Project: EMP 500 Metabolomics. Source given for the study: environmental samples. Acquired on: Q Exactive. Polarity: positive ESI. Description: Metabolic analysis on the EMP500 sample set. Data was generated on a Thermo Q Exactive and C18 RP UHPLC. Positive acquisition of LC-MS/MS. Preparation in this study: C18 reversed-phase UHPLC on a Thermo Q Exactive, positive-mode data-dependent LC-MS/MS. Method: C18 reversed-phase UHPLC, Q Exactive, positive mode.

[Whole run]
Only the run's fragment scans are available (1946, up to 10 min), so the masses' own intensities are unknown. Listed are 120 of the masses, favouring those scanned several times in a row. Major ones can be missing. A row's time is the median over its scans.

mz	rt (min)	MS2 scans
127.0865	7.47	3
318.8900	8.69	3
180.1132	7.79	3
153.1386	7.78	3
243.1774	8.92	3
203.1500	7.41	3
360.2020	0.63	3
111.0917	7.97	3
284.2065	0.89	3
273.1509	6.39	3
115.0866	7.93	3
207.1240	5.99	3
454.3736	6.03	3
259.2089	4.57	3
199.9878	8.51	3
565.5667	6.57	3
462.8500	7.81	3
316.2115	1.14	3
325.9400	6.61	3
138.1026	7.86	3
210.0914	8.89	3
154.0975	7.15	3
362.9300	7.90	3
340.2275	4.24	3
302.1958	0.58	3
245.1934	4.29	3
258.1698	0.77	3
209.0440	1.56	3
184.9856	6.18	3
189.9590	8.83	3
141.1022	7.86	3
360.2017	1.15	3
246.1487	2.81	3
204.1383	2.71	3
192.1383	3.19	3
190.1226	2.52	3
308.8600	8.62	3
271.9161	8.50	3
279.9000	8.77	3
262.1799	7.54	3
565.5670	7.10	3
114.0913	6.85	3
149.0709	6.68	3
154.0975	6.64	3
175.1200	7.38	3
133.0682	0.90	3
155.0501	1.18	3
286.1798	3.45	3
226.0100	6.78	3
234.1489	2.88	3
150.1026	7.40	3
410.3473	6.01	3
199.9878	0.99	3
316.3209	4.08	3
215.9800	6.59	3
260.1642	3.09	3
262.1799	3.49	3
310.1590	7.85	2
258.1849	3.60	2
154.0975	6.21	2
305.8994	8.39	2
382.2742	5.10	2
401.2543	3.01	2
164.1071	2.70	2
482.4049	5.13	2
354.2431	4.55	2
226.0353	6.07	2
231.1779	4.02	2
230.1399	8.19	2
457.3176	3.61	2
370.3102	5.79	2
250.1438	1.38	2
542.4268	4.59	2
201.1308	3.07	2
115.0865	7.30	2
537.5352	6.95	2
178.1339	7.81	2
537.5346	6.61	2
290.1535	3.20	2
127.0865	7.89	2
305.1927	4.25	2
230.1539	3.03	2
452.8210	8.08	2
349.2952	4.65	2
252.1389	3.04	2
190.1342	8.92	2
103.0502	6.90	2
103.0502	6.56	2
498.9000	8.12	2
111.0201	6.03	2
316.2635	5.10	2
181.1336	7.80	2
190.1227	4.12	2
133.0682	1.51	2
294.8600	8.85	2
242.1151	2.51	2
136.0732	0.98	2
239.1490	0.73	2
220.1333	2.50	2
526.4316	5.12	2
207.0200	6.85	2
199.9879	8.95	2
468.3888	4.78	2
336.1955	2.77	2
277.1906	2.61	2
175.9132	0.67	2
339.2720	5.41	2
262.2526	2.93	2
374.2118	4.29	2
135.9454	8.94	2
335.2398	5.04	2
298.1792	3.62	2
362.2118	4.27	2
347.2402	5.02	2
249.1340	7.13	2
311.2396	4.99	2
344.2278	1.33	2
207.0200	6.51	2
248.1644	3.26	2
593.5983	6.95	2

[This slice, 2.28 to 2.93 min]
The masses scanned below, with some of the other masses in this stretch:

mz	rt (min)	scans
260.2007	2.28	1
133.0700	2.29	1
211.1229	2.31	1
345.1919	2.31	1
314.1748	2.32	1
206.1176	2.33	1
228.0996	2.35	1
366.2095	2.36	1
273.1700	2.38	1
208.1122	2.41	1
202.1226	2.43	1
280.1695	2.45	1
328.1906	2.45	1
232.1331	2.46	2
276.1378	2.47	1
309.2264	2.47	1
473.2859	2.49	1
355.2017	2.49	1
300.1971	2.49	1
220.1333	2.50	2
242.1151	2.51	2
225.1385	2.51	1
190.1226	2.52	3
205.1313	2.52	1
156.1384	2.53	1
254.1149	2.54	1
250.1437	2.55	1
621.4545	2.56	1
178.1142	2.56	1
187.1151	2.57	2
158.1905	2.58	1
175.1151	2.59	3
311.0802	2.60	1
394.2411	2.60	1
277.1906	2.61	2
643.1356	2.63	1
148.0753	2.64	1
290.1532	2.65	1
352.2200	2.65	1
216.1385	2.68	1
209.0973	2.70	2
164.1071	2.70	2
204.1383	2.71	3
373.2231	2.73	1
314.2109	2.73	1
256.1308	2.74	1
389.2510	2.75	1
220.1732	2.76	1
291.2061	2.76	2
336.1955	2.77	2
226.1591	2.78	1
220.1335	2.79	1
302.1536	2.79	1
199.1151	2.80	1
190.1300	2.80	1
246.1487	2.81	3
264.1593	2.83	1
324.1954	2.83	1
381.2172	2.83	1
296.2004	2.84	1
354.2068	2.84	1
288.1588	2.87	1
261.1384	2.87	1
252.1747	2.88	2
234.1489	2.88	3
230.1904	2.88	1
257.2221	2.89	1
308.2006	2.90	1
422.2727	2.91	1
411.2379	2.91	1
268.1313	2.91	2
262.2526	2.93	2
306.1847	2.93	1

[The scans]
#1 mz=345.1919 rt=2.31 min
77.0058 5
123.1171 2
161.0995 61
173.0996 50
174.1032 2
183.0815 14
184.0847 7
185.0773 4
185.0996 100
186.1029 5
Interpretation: Best ion formula, uncertain: C21H26N2NaO+. This ion alone may not settle the call. Some main peaks are unassigned, so the spectrum may be mixed.

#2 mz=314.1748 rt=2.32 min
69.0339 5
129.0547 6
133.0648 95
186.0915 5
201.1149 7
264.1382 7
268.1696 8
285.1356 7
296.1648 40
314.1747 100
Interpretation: The ion is C19H24NO3+.
Annotated peaks:
- 69.0339 = C4H5O+
- 129.0547 = C6H9O3+ (C13H15N lost)
- 133.0648 = C9H9O+ (C10H15NO2 lost)
- 186.0915 = C12H12NO+ (C7H12O2 lost)
- 264.1382 = C18H18NO+
- 268.1696 = C18H22NO+ (CH2O2 lost)
- 296.1648 = C19H22NO2+ (H2O lost)
- 314.1747 = C19H24NO3+ (precursor)

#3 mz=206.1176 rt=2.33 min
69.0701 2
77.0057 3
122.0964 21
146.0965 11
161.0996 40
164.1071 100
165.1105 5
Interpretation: Likely formula C12H15NO2 ([M+H]+, ion C12H16NO2+).
Annotated peaks:
- 122.0964 = C8H12N+ (C4H4O2 lost)
- 146.0965 = C10H12N+ (C2H4O2 lost)
- 164.1071 = C10H14NO+ (C2H2O lost)

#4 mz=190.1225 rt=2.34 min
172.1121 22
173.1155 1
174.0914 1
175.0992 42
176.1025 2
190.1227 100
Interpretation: Likely formula C12H15NO ([M+H]+, ion C12H16NO+).
Annotated peaks:
- 172.1121 = C12H14N+ (H2O lost)
- 175.0992 = C11H13NO+•
- 190.1227 = C12H16NO+ (precursor)

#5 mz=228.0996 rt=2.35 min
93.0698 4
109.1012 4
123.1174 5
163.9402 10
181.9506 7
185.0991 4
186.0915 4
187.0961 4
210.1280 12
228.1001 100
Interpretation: Elutes with scan 3, and the two masses fit one molecule, C12H15NO2, as [M+H]+ there and [M+Na]+ here. The ion is then C12H15NNaO2+.

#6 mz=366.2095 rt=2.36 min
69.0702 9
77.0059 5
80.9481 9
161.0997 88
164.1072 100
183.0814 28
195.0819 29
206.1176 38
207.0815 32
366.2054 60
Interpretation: Tentative formulas, best first: C20H32NO3S+, score 0.67. If right, neutral C20H31NO3S, [M+H]+. Assuming C20H32NO3S+: assigned product ions: 206.1176 C12H16NO2+, 183.0814 C13H11O+, 164.1072 C10H14NO+, 161.0997 C8H17OS+, 77.0059 C2H5OS+, 69.0702 C5H9+. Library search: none.

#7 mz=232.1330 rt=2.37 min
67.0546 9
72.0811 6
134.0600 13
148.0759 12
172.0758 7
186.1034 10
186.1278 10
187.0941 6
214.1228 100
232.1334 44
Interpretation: Likely formula C14H17NO2 ([M+H]+, ion C14H18NO2+).
Annotated peaks:
- 67.0546 = C5H7+ (C9H11NO2 lost)
- 72.0811 = C4H10N+ (C10H8O2 lost)
- 134.0600 = C8H8NO+ (C6H10O lost)
- 148.0759 = C9H10NO+ (C5H8O lost)
- 172.0758 = C11H10NO+ (C3H8O lost)
- 186.1034 = C13H14O+•
- 186.1278 = C13H16N+ (CH2O2 lost)
- 214.1228 = C14H16NO+ (H2O lost)
- 232.1334 = C14H18NO2+ (precursor)

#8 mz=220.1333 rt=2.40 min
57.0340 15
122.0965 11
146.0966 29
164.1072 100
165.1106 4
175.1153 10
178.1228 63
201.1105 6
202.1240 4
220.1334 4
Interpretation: Likely formula C13H17NO2 ([M+H]+, ion C13H18NO2+).
Annotated peaks:
- 57.0340 = C3H5O+ (C10H13NO lost)
- 122.0965 = C8H12N+ (C5H6O2 lost)
- 146.0966 = C10H12N+ (C3H6O2 lost)
- 164.1072 = C10H14NO+ (C3H4O lost)
- 178.1228 = C11H16NO+ (C2H2O lost)
- 220.1334 = C13H18NO2+ (precursor)

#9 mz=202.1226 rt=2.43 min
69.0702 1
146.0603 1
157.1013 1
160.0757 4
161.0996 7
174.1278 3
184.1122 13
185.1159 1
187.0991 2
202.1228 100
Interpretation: The ion is C13H16NO+. Class: Indoles and derivatives.
Annotated peaks:
- 69.0702 = C5H9+ (C8H7NO lost)
- 146.0603 = C9H8NO+ (C4H8 lost)
- 157.1013 = C12H13+ (CH3NO lost)
- 160.0757 = C10H10NO+ (C3H6 lost)
- 174.1278 = C12H16N+ (CO lost)
- 184.1122 = C13H14N+ (H2O lost)
- 187.0991 = C12H13NO+•
- 202.1228 = C13H16NO+ (precursor)

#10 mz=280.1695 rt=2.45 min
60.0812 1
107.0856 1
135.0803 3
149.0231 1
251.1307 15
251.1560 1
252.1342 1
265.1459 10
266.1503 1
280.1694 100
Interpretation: Likely formula C19H21NO ([M+H]+, ion C19H22NO+).
Annotated peaks:
- 60.0812 = C3H10N+
- 107.0856 = C8H11+ (C11H11NO lost)
- 135.0803 = C9H11O+ (C10H11N lost)
- 251.1307 = C17H17NO+•
- 265.1459 = C18H19NO+•
- 280.1694 = C19H22NO+ (precursor)
Candidates for C19H21NO [M+H]+, with the chance of each:
- CCC12CCC(=O)C(C)=C1c1ccc3[nH]cc(C)c3c1C2 (0.13)
- 2,6-diethyl-4-(3-methyl-1H-indol-2-yl)phenol, CCc1cc(-c2[nH]c3ccccc3c2C)cc(CC)c1O (0.04)
- something else (0.83)

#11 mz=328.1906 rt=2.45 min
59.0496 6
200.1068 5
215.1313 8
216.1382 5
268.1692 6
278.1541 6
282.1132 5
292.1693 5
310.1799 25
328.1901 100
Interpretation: The ion is C20H26NO3+.
Annotated peaks:
- 59.0496 = C3H7O+
- 200.1068 = C13H14NO+ (C7H12O2 lost)
- 215.1313 = C14H17NO+•
- 216.1382 = C14H18NO+ (C6H8O2 lost)
- 268.1692 = C18H22NO+ (C2H4O2 lost)
- 278.1541 = C19H20NO+
- 292.1693 = C20H22NO+ (2 H2O lost)
- 310.1799 = C20H24NO2+ (H2O lost)
- 328.1901 = C20H26NO3+ (precursor)

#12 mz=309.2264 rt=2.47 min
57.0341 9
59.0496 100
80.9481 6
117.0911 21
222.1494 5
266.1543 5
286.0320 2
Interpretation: Likely formula C15H32O6 ([M+H]+, ion C15H33O6+). Class: Organooxygen compounds.
Annotated peaks:
- 57.0341 = C3H5O+
- 59.0496 = C3H7O+
- 117.0911 = C6H13O2+ (C9H20O4 lost)
Candidates for C15H32O6 [M+H]+, with the chance of each:
- PPG (5), CC(O)COC(C)COC(C)COC(C)COC(C)CO (0.28)
- CC(O)COCC(C)OC(C)COCC(C)OC(C)CO (0.08)
- CC(O)COC(C)COCC(C)OCC(C)OCC(C)O (0.04)
- OCCCOCCCOCCCOCCCOCCCO (0.03)
- something else (0.57)

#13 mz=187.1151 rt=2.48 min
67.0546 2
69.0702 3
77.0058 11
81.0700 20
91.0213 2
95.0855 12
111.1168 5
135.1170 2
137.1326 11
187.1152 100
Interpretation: The ion is C10H19OS+.
Annotated peaks:
- 67.0546 = C5H7+ (C5H12OS lost)
- 69.0702 = C5H9+ (C5H10OS lost)
- 77.0058 = C2H5OS+ (C8H14 lost)
- 81.0700 = C6H9+ (C4H10OS lost)
- 91.0213 = C3H7OS+ (C7H12 lost)
- 95.0855 = C7H11+ (C3H8OS lost)
- 111.1168 = C8H15+ (C2H4OS lost)
- 135.1170 = C10H15+
- 137.1326 = C10H17+ (H2OS lost)
- 187.1152 = C10H19OS+ (precursor)

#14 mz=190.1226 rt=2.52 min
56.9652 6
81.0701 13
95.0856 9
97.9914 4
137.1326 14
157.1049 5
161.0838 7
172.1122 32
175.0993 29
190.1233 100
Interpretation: Likely formula C12H15NO ([M+H]+, ion C12H16NO+).
Annotated peaks:
- 81.0701 = C6H9+ (C6H7NO lost)
- 95.0856 = C7H11+ (C5H5NO lost)
- 161.0838 = C10H11NO+•
- 172.1122 = C12H14N+ (H2O lost)
- 175.0993 = C11H13NO+•
- 190.1233 = C12H16NO+ (precursor)

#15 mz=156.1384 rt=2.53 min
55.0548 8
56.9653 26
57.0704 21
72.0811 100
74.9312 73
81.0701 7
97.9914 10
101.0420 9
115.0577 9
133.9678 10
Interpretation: The ion is C9H18NO+.
Annotated peaks:
- 55.0548 = C4H7+ (C5H11NO lost)
- 57.0704 = C4H9+ (C5H9NO lost)
- 72.0811 = C4H10N+ (C5H8O lost)
- 81.0701 = C6H9+ (C3H9NO lost)
Candidates, with the chance of each:
- Imagabalin, CCCC(C)CC(N)CC(=O)O as [M+H-H2O]+ (0.25)
- 3-methyl-N-(2-methylprop-2-enyl)butanamide, C=C(C)CNC(=O)CC(C)C as [M+H]+ (0.05)
- something else (0.70)

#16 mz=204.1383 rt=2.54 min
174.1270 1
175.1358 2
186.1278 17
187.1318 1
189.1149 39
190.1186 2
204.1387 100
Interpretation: Likely formula C13H17NO ([M+H]+, ion C13H18NO+).
Annotated peaks:
- 186.1278 = C13H16N+ (H2O lost)
- 189.1149 = C12H15NO+•
- 204.1387 = C13H18NO+ (precursor)

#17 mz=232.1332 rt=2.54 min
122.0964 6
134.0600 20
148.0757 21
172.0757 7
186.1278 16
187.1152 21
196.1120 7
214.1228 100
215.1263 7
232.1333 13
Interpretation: The ion is C14H18NO2+.
Annotated peaks:
- 122.0964 = C8H12N+ (C6H6O2 lost)
- 134.0600 = C8H8NO+ (C6H10O lost)
- 148.0757 = C9H10NO+ (C5H8O lost)
- 172.0757 = C11H10NO+ (C3H8O lost)
- 186.1278 = C13H16N+ (CH2O2 lost)
- 196.1120 = C14H14N+ (2 H2O lost)
- 214.1228 = C14H16NO+ (H2O lost)
- 232.1333 = C14H18NO2+ (precursor)

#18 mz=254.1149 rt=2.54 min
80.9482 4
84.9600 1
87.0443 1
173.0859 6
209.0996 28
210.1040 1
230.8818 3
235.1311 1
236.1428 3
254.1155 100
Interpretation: The ion is C14H17NNaO2+. This ion alone may not settle the call.

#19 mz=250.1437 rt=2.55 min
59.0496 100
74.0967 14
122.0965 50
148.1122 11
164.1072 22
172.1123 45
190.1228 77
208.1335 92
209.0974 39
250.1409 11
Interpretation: The ion is C14H20NO3+.
Annotated peaks:
- 59.0496 = C3H7O+ (C11H13NO2 lost)
- 74.0967 = C4H12N+ (C10H8O3 lost)
- 122.0965 = C8H12N+ (C6H8O3 lost)
- 148.1122 = C10H14N+ (C4H6O3 lost)
- 164.1072 = C10H14NO+ (C4H6O2 lost)
- 172.1123 = C12H14N+ (C2H6O3 lost)
- 190.1228 = C12H16NO+ (C2H4O2 lost)
- 208.1335 = C12H18NO2+ (C2H2O lost)

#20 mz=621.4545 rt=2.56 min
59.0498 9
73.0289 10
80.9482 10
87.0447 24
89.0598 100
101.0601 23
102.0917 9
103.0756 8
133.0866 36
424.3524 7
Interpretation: Low-mass fragments fit 133.0866 C6H13O3+, 103.0756 C5H11O2+, 102.0917 C5H12NO+, 101.0601 C5H9O2+, 89.0598 C4H9O2+, 87.0447 C4H7O2+, 73.0289 C3H5O2+, 59.0498 C3H7O+. Often a marker: 133.0866 (polyethylene glycol unit), 89.0598 (polyethylene glycol unit); isomers are possible. No confident formula. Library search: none.

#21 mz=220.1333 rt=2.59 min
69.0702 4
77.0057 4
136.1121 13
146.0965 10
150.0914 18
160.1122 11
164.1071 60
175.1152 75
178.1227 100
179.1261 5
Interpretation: Likely formula C13H17NO2 ([M+H]+, ion C13H18NO2+).
Annotated peaks:
- 69.0702 = C5H9+ (C8H9NO2 lost)
- 136.1121 = C9H14N+ (C4H4O2 lost)
- 146.0965 = C10H12N+ (C3H6O2 lost)
- 150.0914 = C9H12NO+ (C4H6O lost)
- 160.1122 = C11H14N+ (C2H4O2 lost)
- 164.1071 = C10H14NO+ (C3H4O lost)
- 178.1227 = C11H16NO+ (C2H2O lost)

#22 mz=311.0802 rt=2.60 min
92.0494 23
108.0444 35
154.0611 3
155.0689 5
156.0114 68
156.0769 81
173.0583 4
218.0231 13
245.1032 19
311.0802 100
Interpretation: C12H14N4O4S, seen as [M+H]+. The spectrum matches Sulfadimethoxine, N(c1cc(OC)nc(OC)n1)S(=O)(=O)c1ccc(N)cc1 (MSI level 2). Could also be Sulfadoxine (COc1ncnc(NS(=O)(=O)c2ccc(N)cc2)c1OC). (Benzenoids > Benzene and substituted derivatives).
Annotated peaks:
- 92.0494 = C6H6N+
- 108.0444 = C6H6NO+
- 154.0611 = C6H8N3O2+ (C6H7NO2S lost)
- 156.0114 = C6H6NO2S+ (C6H9N3O2 lost)
- 156.0769 = C6H10N3O2+ (C6H5NO2S lost)
- 218.0231 = C6H8N3O4S+ (C6H7N lost)
- 245.1032 = C12H13N4O2+ (H2O2S lost)
- 311.0802 = C12H15N4O4S+ (precursor)

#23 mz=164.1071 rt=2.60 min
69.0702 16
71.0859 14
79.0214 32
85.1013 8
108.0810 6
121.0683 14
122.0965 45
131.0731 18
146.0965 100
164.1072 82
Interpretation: Likely formula C10H13NO ([M+H]+, ion C10H14NO+).
Annotated peaks:
- 69.0702 = C5H9+ (C5H5NO lost)
- 71.0859 = C5H11+ (C5H3NO lost)
- 108.0810 = C7H10N+ (C3H4O lost)
- 122.0965 = C8H12N+ (C2H2O lost)
- 131.0731 = C9H9N+•
- 146.0965 = C10H12N+ (H2O lost)
- 164.1072 = C10H14NO+ (precursor)

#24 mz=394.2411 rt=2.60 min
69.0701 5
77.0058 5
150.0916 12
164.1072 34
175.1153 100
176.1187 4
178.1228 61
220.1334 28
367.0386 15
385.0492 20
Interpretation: Tentative formulas, best first: C22H36NO3S+, score 0.55. If right, neutral C22H35NO3S, [M+H]+. Assuming C22H36NO3S+: assigned product ions: 220.1334 C13H18NO2+, 178.1228 C11H16NO+, 175.1153 C9H19OS+, 164.1072 C10H14NO+, 150.0916 C9H12NO+, 77.0058 C2H5OS+, 69.0701 C5H9+. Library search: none.

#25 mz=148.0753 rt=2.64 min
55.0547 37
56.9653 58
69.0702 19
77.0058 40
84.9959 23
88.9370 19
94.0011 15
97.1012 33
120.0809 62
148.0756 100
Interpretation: Best ion formula, uncertain: C9H10NO+.

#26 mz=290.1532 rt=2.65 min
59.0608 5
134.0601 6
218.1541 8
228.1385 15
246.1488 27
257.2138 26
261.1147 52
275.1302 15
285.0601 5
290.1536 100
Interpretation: Low-mass fragments fit 59.0608 C2H7N2+. No confident formula. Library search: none.

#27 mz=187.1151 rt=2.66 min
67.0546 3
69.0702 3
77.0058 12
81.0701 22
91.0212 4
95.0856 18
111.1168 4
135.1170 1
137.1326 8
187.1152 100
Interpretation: The ion is C10H19OS+.
Annotated peaks:
- 67.0546 = C5H7+ (C5H12OS lost)
- 69.0702 = C5H9+ (C5H10OS lost)
- 77.0058 = C2H5OS+ (C8H14 lost)
- 81.0701 = C6H9+ (C4H10OS lost)
- 91.0212 = C3H7OS+ (C7H12 lost)
- 95.0856 = C7H11+ (C3H8OS lost)
- 111.1168 = C8H15+ (C2H4OS lost)
- 135.1170 = C10H15+
- 137.1326 = C10H17+ (H2OS lost)
- 187.1152 = C10H19OS+ (precursor)

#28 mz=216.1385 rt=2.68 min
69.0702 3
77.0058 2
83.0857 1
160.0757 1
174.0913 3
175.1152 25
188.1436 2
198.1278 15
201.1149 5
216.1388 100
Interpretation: The ion is C14H18NO+.
Annotated peaks:
- 69.0702 = C5H9+ (C9H9NO lost)
- 83.0857 = C6H11+ (C8H7NO lost)
- 160.0757 = C10H10NO+ (C4H8 lost)
- 174.0913 = C11H12NO+ (C3H6 lost)
- 188.1436 = C13H18N+ (CO lost)
- 198.1278 = C14H16N+ (H2O lost)
- 201.1149 = C13H15NO+•
- 216.1388 = C14H18NO+ (precursor)

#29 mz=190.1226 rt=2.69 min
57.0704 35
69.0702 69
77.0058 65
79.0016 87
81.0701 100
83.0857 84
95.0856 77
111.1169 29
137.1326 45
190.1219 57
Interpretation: The ion is C12H16NO+.
Annotated peaks:
- 57.0704 = C4H9+ (C8H7NO lost)
- 69.0702 = C5H9+ (C7H7NO lost)
- 81.0701 = C6H9+ (C6H7NO lost)
- 83.0857 = C6H11+ (C6H5NO lost)
- 95.0856 = C7H11+ (C5H5NO lost)
- 190.1219 = C12H16NO+ (precursor)

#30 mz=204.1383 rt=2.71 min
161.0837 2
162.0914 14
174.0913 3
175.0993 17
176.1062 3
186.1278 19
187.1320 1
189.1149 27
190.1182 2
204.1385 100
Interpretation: The ion is C13H18NO+.
Annotated peaks:
- 162.0914 = C10H12NO+ (C3H6 lost)
- 174.0913 = C11H12NO+ (C2H6 lost)
- 175.0993 = C11H13NO+•
- 176.1062 = C11H14NO+ (C2H4 lost)
- 186.1278 = C13H16N+ (H2O lost)
- 189.1149 = C12H15NO+•
- 204.1385 = C13H18NO+ (precursor)

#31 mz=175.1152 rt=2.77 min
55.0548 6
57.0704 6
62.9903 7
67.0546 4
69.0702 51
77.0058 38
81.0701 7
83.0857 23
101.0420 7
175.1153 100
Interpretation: Likely formula C9H18OS ([M+H]+, ion C9H19OS+).
Annotated peaks:
- 55.0548 = C4H7+ (C5H12OS lost)
- 57.0704 = C4H9+ (C5H10OS lost)
- 62.9903 = CH3OS+ (C8H16 lost)
- 67.0546 = C5H7+
- 69.0702 = C5H9+ (C4H10OS lost)
- 77.0058 = C2H5OS+ (C7H14 lost)
- 81.0701 = C6H9+
- 83.0857 = C6H11+ (C3H8OS lost)
- 101.0420 = C5H9S+ (C4H10O lost)
- 175.1153 = C9H19OS+ (precursor)

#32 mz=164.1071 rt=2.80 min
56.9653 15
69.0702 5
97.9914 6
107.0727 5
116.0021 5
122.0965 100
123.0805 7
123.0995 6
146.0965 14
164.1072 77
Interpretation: Likely formula C10H13NO ([M+H]+, ion C10H14NO+). Class: Benzene and substituted derivatives.
Annotated peaks:
- 69.0702 = C5H9+ (C5H5NO lost)
- 122.0965 = C8H12N+ (C2H2O lost)
- 123.0805 = C8H11O+ (C2H3N lost)
- 146.0965 = C10H12N+ (H2O lost)
- 164.1072 = C10H14NO+ (precursor)

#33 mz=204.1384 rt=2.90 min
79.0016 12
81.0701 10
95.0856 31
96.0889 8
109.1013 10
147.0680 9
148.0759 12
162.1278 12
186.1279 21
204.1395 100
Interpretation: The ion is C13H18NO+.
Annotated peaks:
- 81.0701 = C6H9+ (C7H9NO lost)
- 95.0856 = C7H11+ (C6H7NO lost)
- 109.1013 = C8H13+ (C5H5NO lost)
- 147.0680 = C9H9NO+•
- 148.0759 = C9H10NO+ (C4H8 lost)
- 162.1278 = C11H16N+ (C2H2O lost)
- 186.1279 = C13H16N+ (H2O lost)
- 204.1395 = C13H18NO+ (precursor)

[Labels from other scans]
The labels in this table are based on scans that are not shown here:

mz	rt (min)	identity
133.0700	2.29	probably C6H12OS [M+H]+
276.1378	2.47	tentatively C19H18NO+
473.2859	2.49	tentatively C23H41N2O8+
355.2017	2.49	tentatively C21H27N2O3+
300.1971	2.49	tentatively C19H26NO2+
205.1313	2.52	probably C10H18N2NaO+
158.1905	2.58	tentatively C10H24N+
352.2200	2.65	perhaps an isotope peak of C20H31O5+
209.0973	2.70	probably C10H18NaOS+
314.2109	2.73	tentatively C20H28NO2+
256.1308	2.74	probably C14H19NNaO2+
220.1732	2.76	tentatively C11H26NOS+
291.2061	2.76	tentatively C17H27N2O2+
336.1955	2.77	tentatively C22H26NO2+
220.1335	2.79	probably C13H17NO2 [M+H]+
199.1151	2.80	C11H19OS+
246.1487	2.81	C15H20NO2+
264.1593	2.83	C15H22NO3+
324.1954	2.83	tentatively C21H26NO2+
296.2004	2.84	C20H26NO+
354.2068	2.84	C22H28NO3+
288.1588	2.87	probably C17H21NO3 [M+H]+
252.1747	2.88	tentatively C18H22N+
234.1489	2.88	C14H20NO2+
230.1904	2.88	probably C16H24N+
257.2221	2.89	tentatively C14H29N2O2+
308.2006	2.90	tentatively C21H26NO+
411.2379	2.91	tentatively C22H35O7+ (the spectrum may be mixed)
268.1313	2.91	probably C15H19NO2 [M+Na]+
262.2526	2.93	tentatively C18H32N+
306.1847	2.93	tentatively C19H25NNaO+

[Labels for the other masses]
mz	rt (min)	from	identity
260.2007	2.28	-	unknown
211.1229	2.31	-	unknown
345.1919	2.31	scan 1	tentatively C21H26N2NaO+ (the spectrum may be mixed)
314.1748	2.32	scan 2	C19H24NO3+
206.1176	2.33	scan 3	probably C12H15NO2 [M+H]+
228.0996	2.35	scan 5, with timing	probably [M+Na]+ of the molecule that gives 206.1176 (C12H15NO2)
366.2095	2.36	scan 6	unknown
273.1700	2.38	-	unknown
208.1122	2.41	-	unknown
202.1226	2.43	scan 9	C13H16NO+
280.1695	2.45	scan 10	probably C19H21NO [M+H]+
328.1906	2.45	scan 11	C20H26NO3+
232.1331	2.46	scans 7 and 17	probably C14H17NO2 [M+H]+
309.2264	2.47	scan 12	probably C15H32O6 [M+H]+
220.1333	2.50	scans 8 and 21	probably C13H17NO2 [M+H]+
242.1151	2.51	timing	probably [M+Na]+ of the molecule that gives 220.1333 (C13H17NO2)
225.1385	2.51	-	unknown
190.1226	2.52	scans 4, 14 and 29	probably C12H15NO [M+H]+
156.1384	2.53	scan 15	C9H18NO+
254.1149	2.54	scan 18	probably C14H17NNaO2+
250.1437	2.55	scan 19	C14H20NO3+
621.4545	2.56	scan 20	unknown
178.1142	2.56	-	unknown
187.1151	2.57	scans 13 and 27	C10H19OS+
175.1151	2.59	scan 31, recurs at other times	probably C9H18OS [M+H]+ (perhaps background, or a peak's tail)
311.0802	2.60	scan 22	putatively Sulfadimethoxine or an isomer, C12H14N4O4S [M+H]+, often an added standard
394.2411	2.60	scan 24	unknown
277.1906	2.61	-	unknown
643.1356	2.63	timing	probably [2M+Na]+ of the molecule that gives 311.0802 (putatively Sulfadimethoxine or an isomer), often an added standard
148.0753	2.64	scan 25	tentatively C9H10NO+
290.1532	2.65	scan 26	unknown
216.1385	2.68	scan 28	C14H18NO+
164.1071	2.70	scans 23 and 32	probably C10H13NO [M+H]+
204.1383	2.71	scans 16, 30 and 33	probably C13H17NO [M+H]+
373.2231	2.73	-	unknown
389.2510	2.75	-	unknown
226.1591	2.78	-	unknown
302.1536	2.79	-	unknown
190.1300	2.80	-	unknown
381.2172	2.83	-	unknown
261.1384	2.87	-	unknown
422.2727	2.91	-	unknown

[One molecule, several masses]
- At 2.33 min, 2 masses probably come from one molecule, C12H15NO2: 206.1176 [M+H]+ and 228.0996 [M+Na]+.
- At 2.50 min, 2 masses probably come from one molecule, C13H17NO2: 220.1333 [M+H]+ and 242.1151 [M+Na]+.
- At 2.60 min, 2 masses probably come from one molecule, putatively Sulfadimethoxine or an isomer (C12H14N4O4S), often an added standard: 311.0802 [M+H]+ and 643.1356 [2M+Na]+.